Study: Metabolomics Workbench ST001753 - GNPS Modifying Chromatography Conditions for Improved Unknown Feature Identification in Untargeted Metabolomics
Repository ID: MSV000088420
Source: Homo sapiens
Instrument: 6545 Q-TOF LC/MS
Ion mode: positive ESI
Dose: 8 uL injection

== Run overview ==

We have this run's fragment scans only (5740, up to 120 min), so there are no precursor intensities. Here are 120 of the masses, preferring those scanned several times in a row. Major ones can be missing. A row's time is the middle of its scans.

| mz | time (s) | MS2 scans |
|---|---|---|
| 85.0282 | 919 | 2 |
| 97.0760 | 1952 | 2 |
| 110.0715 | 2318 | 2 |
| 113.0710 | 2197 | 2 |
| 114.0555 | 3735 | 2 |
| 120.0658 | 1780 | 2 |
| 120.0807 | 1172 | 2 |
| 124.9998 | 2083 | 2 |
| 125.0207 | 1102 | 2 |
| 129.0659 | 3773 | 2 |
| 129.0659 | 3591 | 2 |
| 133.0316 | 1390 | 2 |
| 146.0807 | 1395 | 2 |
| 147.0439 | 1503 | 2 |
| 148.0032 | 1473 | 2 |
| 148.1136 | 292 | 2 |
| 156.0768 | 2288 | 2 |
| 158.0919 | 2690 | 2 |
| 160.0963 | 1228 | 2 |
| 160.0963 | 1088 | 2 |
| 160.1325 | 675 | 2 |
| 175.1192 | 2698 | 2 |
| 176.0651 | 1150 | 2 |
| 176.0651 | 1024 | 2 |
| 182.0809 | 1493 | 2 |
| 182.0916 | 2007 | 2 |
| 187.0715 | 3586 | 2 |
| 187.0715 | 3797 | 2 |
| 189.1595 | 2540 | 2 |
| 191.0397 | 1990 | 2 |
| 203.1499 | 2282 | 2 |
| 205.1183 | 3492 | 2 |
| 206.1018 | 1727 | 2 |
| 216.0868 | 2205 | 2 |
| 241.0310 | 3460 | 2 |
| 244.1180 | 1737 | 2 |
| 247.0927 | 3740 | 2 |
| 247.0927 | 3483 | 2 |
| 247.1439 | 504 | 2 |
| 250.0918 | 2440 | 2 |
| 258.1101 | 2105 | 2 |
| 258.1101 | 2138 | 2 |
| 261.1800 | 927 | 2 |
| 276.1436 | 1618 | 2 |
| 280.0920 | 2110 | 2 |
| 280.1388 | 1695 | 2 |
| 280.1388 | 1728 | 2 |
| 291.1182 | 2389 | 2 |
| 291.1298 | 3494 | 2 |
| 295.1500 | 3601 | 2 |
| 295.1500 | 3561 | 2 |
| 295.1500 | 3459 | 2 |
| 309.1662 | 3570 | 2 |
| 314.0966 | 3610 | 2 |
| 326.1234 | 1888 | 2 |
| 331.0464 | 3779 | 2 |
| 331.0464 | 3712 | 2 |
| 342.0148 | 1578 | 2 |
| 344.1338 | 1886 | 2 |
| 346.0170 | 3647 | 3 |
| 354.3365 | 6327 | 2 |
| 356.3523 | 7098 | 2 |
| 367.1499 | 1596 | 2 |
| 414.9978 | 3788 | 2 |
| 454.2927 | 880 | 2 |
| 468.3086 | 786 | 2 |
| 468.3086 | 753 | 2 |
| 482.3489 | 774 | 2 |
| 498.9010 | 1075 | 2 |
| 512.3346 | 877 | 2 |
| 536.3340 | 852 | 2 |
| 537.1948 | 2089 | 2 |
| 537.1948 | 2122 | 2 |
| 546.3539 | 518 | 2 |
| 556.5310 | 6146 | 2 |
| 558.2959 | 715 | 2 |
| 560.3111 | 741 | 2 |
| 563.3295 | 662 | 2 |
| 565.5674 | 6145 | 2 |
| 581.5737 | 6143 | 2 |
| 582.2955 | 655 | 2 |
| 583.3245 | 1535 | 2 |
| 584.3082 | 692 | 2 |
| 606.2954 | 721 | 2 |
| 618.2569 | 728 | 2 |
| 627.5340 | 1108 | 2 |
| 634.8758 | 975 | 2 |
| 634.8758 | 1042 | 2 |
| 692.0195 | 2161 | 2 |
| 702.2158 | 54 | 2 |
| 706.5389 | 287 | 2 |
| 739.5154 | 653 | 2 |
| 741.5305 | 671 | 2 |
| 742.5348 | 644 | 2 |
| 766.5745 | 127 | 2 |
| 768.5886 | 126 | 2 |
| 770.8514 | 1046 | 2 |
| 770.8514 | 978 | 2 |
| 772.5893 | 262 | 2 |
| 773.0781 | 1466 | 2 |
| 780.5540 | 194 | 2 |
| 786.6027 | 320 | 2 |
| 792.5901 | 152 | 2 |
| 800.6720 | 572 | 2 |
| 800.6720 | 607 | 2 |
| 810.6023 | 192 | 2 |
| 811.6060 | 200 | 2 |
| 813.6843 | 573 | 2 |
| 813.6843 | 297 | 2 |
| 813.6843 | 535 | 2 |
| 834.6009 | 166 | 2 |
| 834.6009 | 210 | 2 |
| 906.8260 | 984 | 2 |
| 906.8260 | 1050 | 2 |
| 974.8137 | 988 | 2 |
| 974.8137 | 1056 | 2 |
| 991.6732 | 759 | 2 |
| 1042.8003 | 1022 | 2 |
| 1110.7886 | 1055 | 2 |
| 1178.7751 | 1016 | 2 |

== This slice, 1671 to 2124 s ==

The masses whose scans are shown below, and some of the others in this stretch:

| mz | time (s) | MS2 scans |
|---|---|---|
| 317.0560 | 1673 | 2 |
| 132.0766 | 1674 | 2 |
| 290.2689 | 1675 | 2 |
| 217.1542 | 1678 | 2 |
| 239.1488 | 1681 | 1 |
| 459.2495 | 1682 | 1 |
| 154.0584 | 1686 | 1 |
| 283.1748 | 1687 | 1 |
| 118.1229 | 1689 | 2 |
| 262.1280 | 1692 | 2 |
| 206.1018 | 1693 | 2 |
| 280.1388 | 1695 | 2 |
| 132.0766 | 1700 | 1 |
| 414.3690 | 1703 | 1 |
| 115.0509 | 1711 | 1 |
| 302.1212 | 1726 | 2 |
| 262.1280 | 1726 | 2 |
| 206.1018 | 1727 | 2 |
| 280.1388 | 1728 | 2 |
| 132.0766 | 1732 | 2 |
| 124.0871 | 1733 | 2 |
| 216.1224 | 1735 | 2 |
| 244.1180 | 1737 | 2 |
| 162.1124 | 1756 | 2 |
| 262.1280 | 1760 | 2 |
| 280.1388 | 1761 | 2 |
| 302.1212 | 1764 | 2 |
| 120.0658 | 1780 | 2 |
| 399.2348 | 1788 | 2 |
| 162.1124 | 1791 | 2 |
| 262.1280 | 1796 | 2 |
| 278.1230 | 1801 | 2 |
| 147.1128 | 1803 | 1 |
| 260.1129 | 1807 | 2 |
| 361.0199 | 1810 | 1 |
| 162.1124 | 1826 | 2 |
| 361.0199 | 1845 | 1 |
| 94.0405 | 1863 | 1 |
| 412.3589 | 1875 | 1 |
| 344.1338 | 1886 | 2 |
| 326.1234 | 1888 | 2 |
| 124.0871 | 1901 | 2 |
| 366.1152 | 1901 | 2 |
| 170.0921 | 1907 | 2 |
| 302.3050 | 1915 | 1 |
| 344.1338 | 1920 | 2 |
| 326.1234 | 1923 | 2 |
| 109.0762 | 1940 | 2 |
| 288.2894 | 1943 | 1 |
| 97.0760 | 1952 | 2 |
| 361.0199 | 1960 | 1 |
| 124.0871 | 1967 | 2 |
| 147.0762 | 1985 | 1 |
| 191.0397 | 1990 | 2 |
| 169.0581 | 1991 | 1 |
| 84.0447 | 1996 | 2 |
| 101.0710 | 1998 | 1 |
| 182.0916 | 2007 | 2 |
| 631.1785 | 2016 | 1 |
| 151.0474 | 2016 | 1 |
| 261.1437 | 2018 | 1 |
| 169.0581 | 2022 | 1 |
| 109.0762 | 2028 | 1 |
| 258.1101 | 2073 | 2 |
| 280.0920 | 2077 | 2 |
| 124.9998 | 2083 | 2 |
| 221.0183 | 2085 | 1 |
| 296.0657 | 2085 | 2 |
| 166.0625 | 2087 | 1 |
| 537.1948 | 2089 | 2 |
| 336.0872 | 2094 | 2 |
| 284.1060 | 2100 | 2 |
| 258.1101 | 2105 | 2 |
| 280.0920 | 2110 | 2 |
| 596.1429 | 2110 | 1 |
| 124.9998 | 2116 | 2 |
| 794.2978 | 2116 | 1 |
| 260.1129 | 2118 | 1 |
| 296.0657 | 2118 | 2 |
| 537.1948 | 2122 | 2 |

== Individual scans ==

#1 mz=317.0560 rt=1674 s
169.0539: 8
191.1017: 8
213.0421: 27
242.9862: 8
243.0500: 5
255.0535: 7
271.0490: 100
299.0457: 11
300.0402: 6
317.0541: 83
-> Neutral losses: H2O to 299.0457, CH2O2 to 271.0490.

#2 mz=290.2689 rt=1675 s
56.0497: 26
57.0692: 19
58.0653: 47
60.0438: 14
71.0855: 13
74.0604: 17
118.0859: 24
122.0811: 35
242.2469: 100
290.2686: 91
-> Tentatively N,N-bis(2-hydroxyethyl)dodecan-1-amine oxide, CCCCCCCCCCCC[N+]([O-])(CCO)CCO or a related isomer (C16H35NO3, [M+H]+). Confidence 0.51. Class: Organonitrogen compounds.
Peak formulas, by exact mass: 56.0497 = C3H6N+; 57.0692 = C4H9+; 58.0653 = C3H8N+; 60.0438 = C2H6NO+; 71.0855 = C5H11+; 74.0604 = C3H8NO+; 118.0859 = C5H12NO2+; 122.0811 = C4H12NO3+; 242.2469 = C15H32NO+ loss of CH4O2; 290.2686 = precursor
Possible structures for C16H35NO3 [M+H]+ (probability): 30% N,N-bis(2-hydroxyethyl)dodecan-1-amine oxide, CCCCCCCCCCCC[N+]([O-])(CCO)CCO; 70% something else

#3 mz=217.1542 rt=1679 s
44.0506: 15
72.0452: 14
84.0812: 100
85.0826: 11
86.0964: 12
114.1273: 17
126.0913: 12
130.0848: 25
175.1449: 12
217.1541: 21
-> Likely formula C10H20N2O3 ([M+H]+, ion C10H21N2O3+). This scan alone may not settle the call. Confidence 0.81.
Peak formulas, by exact mass: 72.0452 = C3H6NO+; 84.0812 = C5H10N+; 86.0964 = C5H12N+; 114.1273 = C7H16N+; 126.0913 = C7H12NO+ loss of C3H9NO2; 217.1541 = precursor

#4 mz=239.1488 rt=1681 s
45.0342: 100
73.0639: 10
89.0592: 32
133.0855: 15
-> Likely pentaethylene glycol, OCCOCCOCCOCCOCCO or a close isomer (C10H22O6, [M+H]+). Confidence 0.80. Class: Organooxygen compounds.
Peak formulas, by exact mass: 45.0342 = C2H5O+; 73.0639 = C4H9O+; 89.0592 = C4H9O2+; 133.0855 = C6H13O3+
Possible structures for C10H22O6 [M+H]+ (probability): 38% pentaethylene glycol, OCCOCCOCCOCCOCCO; 62% something else

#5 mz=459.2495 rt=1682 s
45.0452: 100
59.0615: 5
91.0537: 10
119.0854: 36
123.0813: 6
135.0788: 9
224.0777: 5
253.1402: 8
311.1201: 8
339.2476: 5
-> Low-mass fragments fit 119.0854 C9H11+, 91.0537 C7H7+.

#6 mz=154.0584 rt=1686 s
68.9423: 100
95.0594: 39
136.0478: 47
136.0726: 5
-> Composition C4H9N3NaO2+; not identified further. This ion alone may not settle the call. Much of the strong signal is not assigned to this ion.

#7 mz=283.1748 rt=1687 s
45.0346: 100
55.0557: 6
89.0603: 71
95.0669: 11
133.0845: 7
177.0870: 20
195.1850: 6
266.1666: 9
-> Composition C12H27O7+; not identified further. This scan alone may not settle the call.

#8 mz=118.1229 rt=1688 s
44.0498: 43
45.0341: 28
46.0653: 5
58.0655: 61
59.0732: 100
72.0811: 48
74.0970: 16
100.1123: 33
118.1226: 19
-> Likely N,N-Diethylethanolamine, CCN(CC)CCO (C6H15NO, [M+H]+). Confidence 0.80. Class: Organonitrogen compounds.
Peak formulas, by exact mass: 44.0498 = C2H6N+ loss of C4H10O; 45.0341 = C2H5O+ loss of C4H11N; 46.0653 = C2H8N+ loss of C4H8O; 58.0655 = C3H8N+ loss of C3H8O; 72.0811 = C4H10N+ loss of C2H6O; 74.0970 = C4H12N+ loss of C2H4O; 100.1123 = C6H14N+ loss of H2O; 118.1226 = precursor
Possible structures for C6H15NO [M+H]+ (probability): 80% N,N-Diethylethanolamine, CCN(CC)CCO; 20% something else

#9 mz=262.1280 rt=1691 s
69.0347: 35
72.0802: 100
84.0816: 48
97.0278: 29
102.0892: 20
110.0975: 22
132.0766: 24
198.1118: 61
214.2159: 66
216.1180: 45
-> Likely formula C11H19NO6 ([M+H]+, ion C11H20NO6+).

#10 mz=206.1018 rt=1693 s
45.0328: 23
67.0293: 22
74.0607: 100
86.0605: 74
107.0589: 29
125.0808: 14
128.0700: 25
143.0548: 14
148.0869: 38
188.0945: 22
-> Best ion formula, uncertain: C8H16NO5+. Confidence 0.83.
Peak formulas, by exact mass: 45.0328 = C2H5O+; 74.0607 = C3H8NO+; 86.0605 = C4H8NO+; 128.0700 = C6H10NO2+ loss of C2H6O3
Possible structures for C8H15NO5 [M+H]+ (probability): 10% 4-acetamido-4,6-dideoxy-galactose, CC(=O)NC1C(C)OC(O)C(O)C1O; 5% CN1C(CO)C(O)C(O)C1C(=O)CO (in silico); 3% CC(=O)N(C)C1OCC(O)C(O)C1O; 82% something else

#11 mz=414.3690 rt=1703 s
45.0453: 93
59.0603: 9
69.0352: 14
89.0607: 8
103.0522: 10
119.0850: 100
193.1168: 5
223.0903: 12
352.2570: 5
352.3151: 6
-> Low-mass fragments fit 119.0850 C9H11+, 59.0603 C2H7N2+. Tentative formulas, best first: C23H48N3O3+ 0.15.

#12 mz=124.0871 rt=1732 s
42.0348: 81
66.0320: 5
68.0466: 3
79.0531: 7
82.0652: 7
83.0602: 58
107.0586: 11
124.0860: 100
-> Composition C6H10N3+; not identified further. This scan alone may not settle the call. Confidence 0.98.
Peak formulas, by exact mass: 42.0348 = C2H4N+ loss of C4H6N2; 82.0652 = C5H8N+ loss of CH2N2; 83.0602 = C4H7N2+ loss of C2H3N; 124.0860 = precursor

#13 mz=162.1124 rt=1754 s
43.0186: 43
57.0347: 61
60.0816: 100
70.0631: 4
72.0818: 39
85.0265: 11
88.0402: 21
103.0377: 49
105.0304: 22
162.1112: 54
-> Best ion formula, uncertain: C7H16NO3+. The call may need more than this one scan.

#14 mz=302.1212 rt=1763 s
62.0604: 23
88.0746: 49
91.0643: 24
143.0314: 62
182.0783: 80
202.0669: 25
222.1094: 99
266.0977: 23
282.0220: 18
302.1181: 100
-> Likely formula C11H21NO7 ([M+Na]+, ion C11H21NNaO7+). Confidence 0.94.
Peak formulas, by exact mass: 62.0604 = C2H8NO+; 143.0314 = C4H8NaO4+; 182.0783 = C7H13NNaO3+; 222.1094 = C10H17NNaO3+ loss of CH4O4; 302.1181 = precursor
Possible structures for C11H21NO7 [M+Na]+ (probability): 13% CC(C)C(NC(C=O)C(O)C(O)C(O)CO)C(=O)O; 87% something else

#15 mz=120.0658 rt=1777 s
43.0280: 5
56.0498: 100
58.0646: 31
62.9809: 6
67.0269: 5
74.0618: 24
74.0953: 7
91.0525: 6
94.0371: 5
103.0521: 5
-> Likely formula C4H9NO3 ([M+H]+, ion C4H10NO3+). Confidence 0.99. Class: Carboxylic acids and derivatives.
Peak formulas, by exact mass: 56.0498 = C3H6N+ loss of CH2O2 + H2O; 58.0646 = C3H8N+ loss of CH2O3
Possible structures for C4H9NO3 [M+H]+ (probability): 17% threonine, CC(O)C(N)C(=O)O; 83% something else

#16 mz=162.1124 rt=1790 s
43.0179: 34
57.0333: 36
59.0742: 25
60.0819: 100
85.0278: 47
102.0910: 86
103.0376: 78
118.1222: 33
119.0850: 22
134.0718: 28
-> Composition C7H16NO3+; not identified further. Confidence 1.00.
Peak formulas, by exact mass: 43.0179 = C2H3O+; 57.0333 = C3H5O+; 85.0278 = C4H5O2+; 102.0910 = C5H12NO+ loss of C2H4O2; 118.1222 = C6H16NO+ loss of CO2

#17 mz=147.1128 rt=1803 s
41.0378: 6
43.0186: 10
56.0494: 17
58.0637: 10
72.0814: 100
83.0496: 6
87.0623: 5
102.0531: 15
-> Composition C6H15N2O2+; not identified further. Confidence 1.00. Class: Carboxylic acids and derivatives.
Peak formulas, by exact mass: 41.0378 = C3H5+; 43.0186 = C2H3O+; 56.0494 = C3H6N+ loss of C3H9NO2; 72.0814 = C4H10N+ loss of C2H5NO2; 83.0496 = C5H7O+

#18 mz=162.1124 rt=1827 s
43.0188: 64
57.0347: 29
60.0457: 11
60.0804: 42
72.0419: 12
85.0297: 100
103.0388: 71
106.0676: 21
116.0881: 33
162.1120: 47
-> Composition C7H16NO3+; not identified further. This scan alone may not settle the call.

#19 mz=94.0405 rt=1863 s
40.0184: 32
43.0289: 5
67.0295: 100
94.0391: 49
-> Likely formula C4H3N3 ([M+H]+, ion C4H4N3+). Confidence 0.98.
Peak formulas, by exact mass: 40.0184 = C2H2N+ loss of C2H2N2; 67.0295 = C3H3N2+ loss of HCN; 94.0391 = precursor
Possible structures for C4H3N3 [M+H]+ (probability): 25% 2-(aminomethylidene)propanedinitrile, N#CC(C#N)=CN; 9% 2-cyanoethanimidoyl cyanide, N#CCC(=N)C#N; 9% 2-(cyanomethylideneamino)acetonitrile, N#CC=NCC#N; 57% something else

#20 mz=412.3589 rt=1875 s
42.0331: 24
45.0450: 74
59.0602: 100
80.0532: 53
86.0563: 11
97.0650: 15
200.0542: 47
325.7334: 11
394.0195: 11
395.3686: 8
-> Low-mass fragments fit 97.0650 C6H9O+, 59.0602 C2H7N2+, 42.0331 C2H4N+.

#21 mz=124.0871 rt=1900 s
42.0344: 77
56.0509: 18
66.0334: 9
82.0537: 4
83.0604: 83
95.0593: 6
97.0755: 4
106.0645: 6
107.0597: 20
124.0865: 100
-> Level 3: related to the [M+H]+ ion of 2,3,5-Trimethylpyrazine, Cc1cnc(C)c(C)n1, with +N -CH (+0.9952 Da). 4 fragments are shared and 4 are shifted. So [M+H]+ of C6H9N3. Treat the relationship as a lead only.
Peak formulas, by exact mass: 42.0344 = C2H4N+ loss of C4H6N2; 66.0334 = C4H4N+ loss of C2H6N2; 83.0604 = C4H7N2+ loss of C2H3N; 95.0593 = C5H7N2+ loss of CH3N; 97.0755 = C5H9N2+ loss of HCN; 107.0597 = C6H7N2+ loss of NH3; 124.0865 = precursor

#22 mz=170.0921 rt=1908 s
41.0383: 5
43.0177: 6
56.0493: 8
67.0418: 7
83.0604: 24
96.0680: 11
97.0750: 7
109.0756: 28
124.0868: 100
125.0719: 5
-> Level 2: 1-Methyl-L-histidine | C7H11N3O2 | [M+H]+ | Cn1cnc(CC(N)C(=O)O)c1 Could also be alpha-Methylhistidine (CC(N)(Cc1c[nH]cn1)C(=O)O). Belongs to Organic acids and derivatives / Carboxylic acids and derivatives.
Peak formulas, by exact mass: 56.0493 = C3H6N+; 83.0604 = C4H7N2+ loss of C3H5NO2; 97.0750 = C5H9N2+ loss of C2H3NO2; 109.0756 = C6H9N2+ loss of CH3NO2; 124.0868 = C6H10N3+ loss of CH2O2

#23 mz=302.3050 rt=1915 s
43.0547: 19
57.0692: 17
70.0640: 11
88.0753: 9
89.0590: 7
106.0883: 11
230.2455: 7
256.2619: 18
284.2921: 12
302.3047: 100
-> Likely formula C18H39NO2 ([M+H]+, ion C18H40NO2+). Confidence 0.99.
Peak formulas, by exact mass: 43.0547 = C3H7+; 57.0692 = C4H9+; 88.0753 = C4H10NO+; 256.2619 = C16H34NO+ loss of C2H6O; 302.3047 = precursor
Possible structures (probability): 36% 2,2'-(Tetradecylimino)diethanol, CCCCCCCCCCCCCCN(CCO)CCO as [M+H]+; 4% stearic acid, CCCCCCCCCCCCCCCCCC(=O)O as [M+NH4]+; 60% something else

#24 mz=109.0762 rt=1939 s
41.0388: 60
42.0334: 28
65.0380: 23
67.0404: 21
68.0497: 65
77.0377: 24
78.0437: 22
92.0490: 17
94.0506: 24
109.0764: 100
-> Composition C6H9N2+; not identified further. Possibly formed in the source. Confidence 1.00.
Peak formulas, by exact mass: 41.0388 = C3H5+ loss of C3H4N2; 42.0334 = C2H4N+ loss of C4H5N; 65.0380 = C5H5+ loss of CH4N2; 68.0497 = C4H6N+ loss of C2H3N; 92.0490 = C6H6N+ loss of NH3; 109.0764 = precursor

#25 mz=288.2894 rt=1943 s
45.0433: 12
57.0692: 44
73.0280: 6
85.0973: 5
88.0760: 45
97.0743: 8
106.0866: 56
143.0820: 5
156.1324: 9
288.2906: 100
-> Composition C17H38NO2+; not identified further. Confidence 1.00.
Peak formulas, by exact mass: 57.0692 = C4H9+; 73.0280 = C3H5O2+; 288.2906 = precursor

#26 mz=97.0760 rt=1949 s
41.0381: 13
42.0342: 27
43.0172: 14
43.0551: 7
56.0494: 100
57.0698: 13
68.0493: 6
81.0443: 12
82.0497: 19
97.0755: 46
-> Composition C5H9N2+; not identified further. Confidence 1.00. Class: Azoles.
Peak formulas, by exact mass: 41.0381 = C3H5+ loss of C2H4N2; 42.0342 = C2H4N+ loss of C3H5N; 43.0551 = C3H7+ loss of C2H2N2; 56.0494 = C3H6N+ loss of C2H3N; 57.0698 = C4H9+ loss of CN2; 68.0493 = C4H6N+ loss of CH3N; 81.0443 = C4H5N2+ loss of CH4

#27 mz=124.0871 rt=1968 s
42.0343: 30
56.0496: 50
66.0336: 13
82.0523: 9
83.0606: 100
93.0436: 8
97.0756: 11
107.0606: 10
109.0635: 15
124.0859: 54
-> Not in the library, but it fragments like 2,3,5-Trimethylpyrazine (Cc1cnc(C)c(C)n1) offset by +0.9952 = +N -CH. 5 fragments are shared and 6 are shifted. That gives C6H9N3 ([M+H]+). The formula is firmer than the structure.
Peak formulas, by exact mass: 42.0343 = C2H4N+ loss of C4H6N2; 56.0496 = C3H6N+ loss of C3H4N2; 66.0336 = C4H4N+ loss of C2H6N2; 83.0606 = C4H7N2+ loss of C2H3N; 97.0756 = C5H9N2+ loss of HCN; 107.0606 = C6H7N2+ loss of NH3; 109.0635 = C5H7N3+•; 124.0859 = precursor

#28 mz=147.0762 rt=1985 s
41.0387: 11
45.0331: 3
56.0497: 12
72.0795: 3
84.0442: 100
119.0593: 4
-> C5H10N2O3, seen as [M+H]+; assigned to Glutamine, NC(=O)CCC(N)C(=O)O. Confidence 0.94. Class: Carboxylic acids and derivatives.
Peak formulas, by exact mass: 41.0387 = C3H5+; 56.0497 = C3H6N+ loss of C2H5NO3; 84.0442 = C4H6NO+ loss of CH5NO2
Possible structures for C5H10N2O3 [M+H]+ (probability): 94% Glutamine, NC(=O)CCC(N)C(=O)O; 6% something else

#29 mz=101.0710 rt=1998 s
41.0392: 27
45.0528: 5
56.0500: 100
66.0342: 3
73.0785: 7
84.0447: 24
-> Composition C4H9N2O+; not identified further. Confidence 1.00.
Peak formulas, by exact mass: 41.0392 = C3H5+ loss of CH4N2O; 56.0500 = C3H6N+ loss of CH3NO; 84.0447 = C4H6NO+ loss of NH3

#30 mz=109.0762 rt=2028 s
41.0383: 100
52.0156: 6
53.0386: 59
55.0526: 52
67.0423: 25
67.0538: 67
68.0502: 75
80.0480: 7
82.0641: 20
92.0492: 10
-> Composition C6H9N2+; not identified further. Confidence 1.00.
Peak formulas, by exact mass: 41.0383 = C3H5+ loss of C3H4N2; 53.0386 = C4H5+ loss of C2H4N2; 67.0538 = C5H7+ loss of CH2N2; 68.0502 = C4H6N+ loss of C2H3N; 82.0641 = C5H8N+ loss of HCN; 92.0492 = C6H6N+ loss of NH3

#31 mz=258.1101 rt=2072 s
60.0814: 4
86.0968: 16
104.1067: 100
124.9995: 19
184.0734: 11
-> C8H20NO6P, seen as [M+H]+. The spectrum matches Glycero-3-phosphocholine, C[N+](C)(C)CCOP(=O)([O-])OCC(O)CO (MSI level 2). Compound class: Glycerophospholipids.
Peak formulas, by exact mass: 60.0814 = C3H10N+; 86.0968 = C5H12N+; 104.1067 = C5H14NO+; 124.9995 = C2H6O4P+; 184.0734 = C5H15NO4P+ loss of C3H6O2

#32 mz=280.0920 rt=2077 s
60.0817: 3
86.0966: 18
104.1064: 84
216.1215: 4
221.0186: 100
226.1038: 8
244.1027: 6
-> Elutes with scan 31, and together they fit one molecule, C8H20NO6P, as [M+H]+ there and [M+Na]+ here. C8H20NO6P, seen as [M+Na]+; assigned to Glycero-3-phosphocholine, C[N+](C)(C)CCOP(=O)([O-])OCC(O)CO. Confidence 0.98. Class: Glycerophospholipids.
Peak formulas, by exact mass: 86.0966 = C5H12N+; 104.1064 = C5H14NO+ choline; 221.0186 = C5H11NaO6P+ loss of C3H9N
Possible structures for C8H20NO6P [M+Na]+ (probability): 98% Glycero-3-phosphocholine, C[N+](C)(C)CCOP(=O)([O-])OCC(O)CO; 2% something else

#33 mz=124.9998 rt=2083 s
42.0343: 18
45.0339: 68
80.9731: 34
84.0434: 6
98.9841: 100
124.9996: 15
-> Composition C2H6O4P+; not identified further. Possibly formed in the source. Confidence 0.99.
Peak formulas, by exact mass: 45.0339 = C2H5O+ loss of HPO3; 80.9731 = H2O3P+ loss of C2H4O; 98.9841 = H4O4P+ loss of C2H2; 124.9996 = precursor

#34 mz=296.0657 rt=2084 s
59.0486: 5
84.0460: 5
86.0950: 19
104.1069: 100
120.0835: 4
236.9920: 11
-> C8H20NO6P, seen as [M+K]+; assigned to Glycero-3-phosphocholine, C[N+](C)(C)CCOP(=O)([O-])OCC(O)CO. Confidence 0.94. Class: Glycerophospholipids.
Peak formulas, by exact mass: 59.0486 = C3H7O+; 104.1069 = C5H14NO+ choline; 236.9920 = C5H11KO6P+ loss of C3H9N
Possible structures for C8H20NO6P [M+K]+ (probability): 94% Glycero-3-phosphocholine, C[N+](C)(C)CCOP(=O)([O-])OCC(O)CO; 6% something else

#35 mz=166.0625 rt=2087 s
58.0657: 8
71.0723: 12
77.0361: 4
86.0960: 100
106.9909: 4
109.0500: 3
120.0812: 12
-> Composition C5H13NO3P+; not identified further. This ion alone may not settle the call. Confidence 0.91.
Peak formulas, by exact mass: 58.0657 = C3H8N+; 86.0960 = C5H12N+ loss of HPO3

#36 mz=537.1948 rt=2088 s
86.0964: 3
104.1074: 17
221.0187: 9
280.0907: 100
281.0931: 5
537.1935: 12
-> Elutes with scan 34, and the two masses fit one molecule, C8H20NO6P, as [M+K]+ there and [2M+Na]+ here. So this ion is probably C16H40N2NaO12P2+.
Peak formulas, by exact mass: 104.1074 = C5H14NO+; 280.0907 = C8H20NNaO6P+; 537.1935 = precursor

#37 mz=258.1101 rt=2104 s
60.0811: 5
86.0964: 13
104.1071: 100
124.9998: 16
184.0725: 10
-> Level 2: Glycero-3-phosphocholine | C8H20NO6P | [M+H]+ | C[N+](C)(C)CCOP(=O)([O-])OCC(O)CO Regioisomers cannot be ruled out by MS2. Class: Glycerophospholipids.
Peak formulas, by exact mass: 60.0811 = C3H10N+; 86.0964 = C5H12N+; 104.1071 = C5H14NO+; 124.9998 = C2H6O4P+; 184.0725 = C5H15NO4P+ loss of C3H6O2

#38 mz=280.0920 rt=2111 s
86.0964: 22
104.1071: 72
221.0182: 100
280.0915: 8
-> Comes out with scan 37, and together they fit one molecule, C8H20NO6P, as [M+H]+ there and [M+Na]+ here. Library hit: Glycero-3-phosphocholine; C8H20NO6P; [M+Na]+; C[N+](C)(C)CCOP(=O)([O-])OCC(O)CO. (Glycerophospholipids).
Peak formulas, by exact mass: 86.0964 = C5H12N+; 104.1071 = C5H14NO+ choline; 221.0182 = C5H11NaO6P+ loss of C3H9N; 280.0915 = precursor

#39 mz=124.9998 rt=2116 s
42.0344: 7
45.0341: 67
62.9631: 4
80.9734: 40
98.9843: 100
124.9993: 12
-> Composition C2H6O4P+; not identified further. Possibly formed in the source. Confidence 0.99.
Peak formulas, by exact mass: 45.0341 = C2H5O+ loss of HPO3; 80.9734 = H2O3P+ loss of C2H4O; 98.9843 = H4O4P+ loss of C2H2; 124.9993 = precursor

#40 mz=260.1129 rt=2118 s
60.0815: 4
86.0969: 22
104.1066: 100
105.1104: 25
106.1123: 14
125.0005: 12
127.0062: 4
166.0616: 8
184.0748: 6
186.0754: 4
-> Tentative formulas, best first: C11H18NO6+ 0.57. If right, neutral C11H17NO6, [M+H]+. Assuming C11H18NO6+: peaks explained: 186.0754 C8H12NO4+, 104.1066 C5H14NO+, 86.0969 C5H12N+.

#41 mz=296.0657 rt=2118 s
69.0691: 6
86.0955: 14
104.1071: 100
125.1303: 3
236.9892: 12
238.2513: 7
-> C8H20NO6P, seen as [M+K]+; assigned to Glycero-3-phosphocholine, C[N+](C)(C)CCOP(=O)([O-])OCC(O)CO. Confidence 0.94. Class: Glycerophospholipids.
Peak formulas, by exact mass: 69.0691 = C5H9+; 86.0955 = C5H12N+; 104.1071 = C5H14NO+ choline
Possible structures for C8H20NO6P [M+K]+ (probability): 94% Glycero-3-phosphocholine, C[N+](C)(C)CCOP(=O)([O-])OCC(O)CO; 6% something else

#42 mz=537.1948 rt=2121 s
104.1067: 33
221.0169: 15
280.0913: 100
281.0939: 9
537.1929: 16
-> Appears at about the same time as scan 41, and the two masses fit one molecule, C8H20NO6P, as [M+K]+ there and [2M+Na]+ here. The ion is then C16H40N2NaO12P2+.
Peak formulas, by exact mass: 104.1067 = C5H14NO+; 280.0913 = C8H20NNaO6P+; 537.1929 = precursor

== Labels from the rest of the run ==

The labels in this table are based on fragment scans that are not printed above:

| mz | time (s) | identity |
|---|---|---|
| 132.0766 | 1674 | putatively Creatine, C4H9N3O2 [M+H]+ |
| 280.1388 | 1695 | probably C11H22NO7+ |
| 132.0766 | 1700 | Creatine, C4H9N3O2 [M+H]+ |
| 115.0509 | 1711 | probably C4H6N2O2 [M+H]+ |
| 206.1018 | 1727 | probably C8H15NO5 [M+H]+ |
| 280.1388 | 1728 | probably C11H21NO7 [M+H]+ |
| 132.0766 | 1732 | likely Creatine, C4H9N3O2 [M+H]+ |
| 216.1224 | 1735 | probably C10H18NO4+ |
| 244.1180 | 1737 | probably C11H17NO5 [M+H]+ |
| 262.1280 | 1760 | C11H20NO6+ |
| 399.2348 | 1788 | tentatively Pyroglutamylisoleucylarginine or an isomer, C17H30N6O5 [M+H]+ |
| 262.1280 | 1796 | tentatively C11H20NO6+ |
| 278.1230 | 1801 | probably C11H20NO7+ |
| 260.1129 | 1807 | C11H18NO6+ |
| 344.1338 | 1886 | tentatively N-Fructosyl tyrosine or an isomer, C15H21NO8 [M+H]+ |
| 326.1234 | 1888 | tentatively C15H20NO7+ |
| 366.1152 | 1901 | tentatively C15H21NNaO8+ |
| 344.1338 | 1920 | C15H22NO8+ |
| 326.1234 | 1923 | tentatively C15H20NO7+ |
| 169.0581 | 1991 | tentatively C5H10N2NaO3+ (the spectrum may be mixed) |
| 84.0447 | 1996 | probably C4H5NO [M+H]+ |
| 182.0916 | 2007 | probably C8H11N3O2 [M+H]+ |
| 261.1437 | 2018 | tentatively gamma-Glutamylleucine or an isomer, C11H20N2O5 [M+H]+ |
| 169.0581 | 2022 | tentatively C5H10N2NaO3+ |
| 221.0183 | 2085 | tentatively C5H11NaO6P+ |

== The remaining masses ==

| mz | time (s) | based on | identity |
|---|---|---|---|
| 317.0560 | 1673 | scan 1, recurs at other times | not assigned (perhaps background, or a peak's tail) |
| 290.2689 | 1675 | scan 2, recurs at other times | tentatively N,N-bis(2-hydroxyethyl)dodecan-1-amine oxide or an isomer, C16H35NO3 [M+H]+, usually a lab contaminant (perhaps background, or a peak's tail) |
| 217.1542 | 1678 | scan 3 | probably C10H20N2O3 [M+H]+ |
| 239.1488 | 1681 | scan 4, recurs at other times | likely pentaethylene glycol or an isomer, C10H22O6 [M+H]+, usually a lab contaminant (perhaps background, or a peak's tail) |
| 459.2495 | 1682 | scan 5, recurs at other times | not assigned (perhaps background, or a peak's tail) |
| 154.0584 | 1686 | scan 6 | probably C4H9N3NaO2+ (the spectrum may be mixed) |
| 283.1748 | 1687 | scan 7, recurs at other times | probably C12H27O7+ (perhaps background, or a peak's tail) |
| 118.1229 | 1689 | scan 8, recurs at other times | likely N,N-Diethylethanolamine, C6H15NO [M+H]+, usually a lab contaminant (perhaps background, or a peak's tail) |
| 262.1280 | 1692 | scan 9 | probably C11H19NO6 [M+H]+ |
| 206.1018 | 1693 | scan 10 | tentatively C8H16NO5+ |
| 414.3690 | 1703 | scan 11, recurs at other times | not assigned (perhaps background, or a peak's tail) |
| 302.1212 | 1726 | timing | probably [M+Na]+ of the molecule that gives 280.1388 (C11H21NO7) |
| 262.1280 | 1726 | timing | probably [M+H-H2O]+ of the molecule that gives 280.1388 (C11H21NO7) |
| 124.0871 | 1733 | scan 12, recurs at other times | probably C6H10N3+ (perhaps background, or a peak's tail) |
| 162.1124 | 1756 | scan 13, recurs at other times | tentatively C7H16NO3+ (perhaps background, or a peak's tail) |
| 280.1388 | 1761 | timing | probably [M+H]+ of the molecule that gives 302.1212 (C11H21NO7) |
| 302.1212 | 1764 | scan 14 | probably C11H21NO7 [M+Na]+ |
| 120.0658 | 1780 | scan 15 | probably C4H9NO3 [M+H]+ |
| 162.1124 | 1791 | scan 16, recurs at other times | C7H16NO3+ (perhaps background, or a peak's tail) |
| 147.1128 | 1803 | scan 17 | C6H15N2O2+ |
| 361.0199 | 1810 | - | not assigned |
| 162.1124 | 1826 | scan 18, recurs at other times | probably C7H16NO3+ (perhaps background, or a peak's tail) |
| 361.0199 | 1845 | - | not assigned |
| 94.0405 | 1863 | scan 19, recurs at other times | probably C4H3N3 [M+H]+ (perhaps background, or a peak's tail) |
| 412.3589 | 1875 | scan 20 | not assigned |
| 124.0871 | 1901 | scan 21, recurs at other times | probably C6H9N3 [M+H]+ (perhaps background, or a peak's tail) |
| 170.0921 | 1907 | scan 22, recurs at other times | putatively 1-Methyl-L-histidine or an isomer, C7H11N3O2 [M+H]+ (perhaps background, or a peak's tail) |
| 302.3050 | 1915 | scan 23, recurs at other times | probably C18H39NO2 [M+H]+ (perhaps background, or a peak's tail) |
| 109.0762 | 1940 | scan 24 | C6H9N2+ |
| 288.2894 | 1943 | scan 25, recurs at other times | C17H38NO2+ (perhaps background, or a peak's tail) |
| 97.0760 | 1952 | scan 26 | C5H9N2+ |
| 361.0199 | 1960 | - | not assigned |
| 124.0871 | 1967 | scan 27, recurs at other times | probably C6H9N3 [M+H]+ (perhaps background, or a peak's tail) |
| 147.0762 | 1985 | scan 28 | Glutamine, C5H10N2O3 [M+H]+ |
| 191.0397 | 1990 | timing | probably [M+2Na-H]+ of the molecule that gives 147.0762 (Glutamine) |
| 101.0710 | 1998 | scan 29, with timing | probably [M+NH4]+ of the molecule that gives 84.0447 (C4H5NO) |
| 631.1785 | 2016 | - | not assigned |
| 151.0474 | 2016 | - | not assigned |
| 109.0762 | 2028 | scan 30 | C6H9N2+ |
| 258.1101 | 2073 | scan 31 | putatively Glycero-3-phosphocholine, C8H20NO6P [M+H]+ |
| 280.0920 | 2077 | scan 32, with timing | probably [M+Na]+ of the molecule that gives 258.1101 (putatively Glycero-3-phosphocholine) |
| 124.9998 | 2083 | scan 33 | C2H6O4P+ |
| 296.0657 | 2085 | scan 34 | Glycero-3-phosphocholine, C8H20NO6P [M+K]+ |
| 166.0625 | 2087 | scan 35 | probably C5H13NO3P+ |
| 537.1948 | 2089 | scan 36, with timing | probably [2M+Na]+ of the molecule that gives 296.0657 (Glycero-3-phosphocholine) |
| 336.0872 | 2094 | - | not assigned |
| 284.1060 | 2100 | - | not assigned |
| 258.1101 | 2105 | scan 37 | putatively Glycero-3-phosphocholine, C8H20NO6P [M+H]+ |
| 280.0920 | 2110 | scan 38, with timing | probably [M+Na]+ of the molecule that gives 258.1101 (putatively Glycero-3-phosphocholine) |
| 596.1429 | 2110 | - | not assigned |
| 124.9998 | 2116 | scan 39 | C2H6O4P+ |
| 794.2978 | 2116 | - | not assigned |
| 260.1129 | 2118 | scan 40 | not assigned |
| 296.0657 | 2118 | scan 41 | Glycero-3-phosphocholine, C8H20NO6P [M+K]+ |
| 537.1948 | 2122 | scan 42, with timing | probably [2M+Na]+ of the molecule that gives 296.0657 (Glycero-3-phosphocholine) |

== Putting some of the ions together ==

- At 1728 s, 3 masses probably come from one molecule, C11H21NO7: 280.1388 [M+H]+, 302.1212 [M+Na]+ and 262.1280 [M+H-H2O]+.
- At 1764 s, 2 masses probably come from one molecule, C11H21NO7: 302.1212 [M+Na]+ and 280.1388 [M+H]+.
- At 1985 s, 2 masses probably come from one molecule, Glutamine (C5H10N2O3): 147.0762 [M+H]+ and 191.0397 [M+2Na-H]+.
- At 1996 s, 2 masses probably come from one molecule, C4H5NO: 84.0447 [M+H]+ and 101.0710 [M+NH4]+.
- At 2073 s, 2 masses probably come from one molecule, putatively Glycero-3-phosphocholine (C8H20NO6P): 258.1101 [M+H]+ and 280.0920 [M+Na]+.
- At 2085 s, 2 masses probably come from one molecule, Glycero-3-phosphocholine (C8H20NO6P): 296.0657 [M+K]+ and 537.1948 [2M+Na]+.
- At 2105 s, 2 masses probably come from one molecule, putatively Glycero-3-phosphocholine (C8H20NO6P): 258.1101 [M+H]+ and 280.0920 [M+Na]+.
- At 2118 s, 2 masses probably come from one molecule, Glycero-3-phosphocholine (C8H20NO6P): 296.0657 [M+K]+ and 537.1948 [2M+Na]+.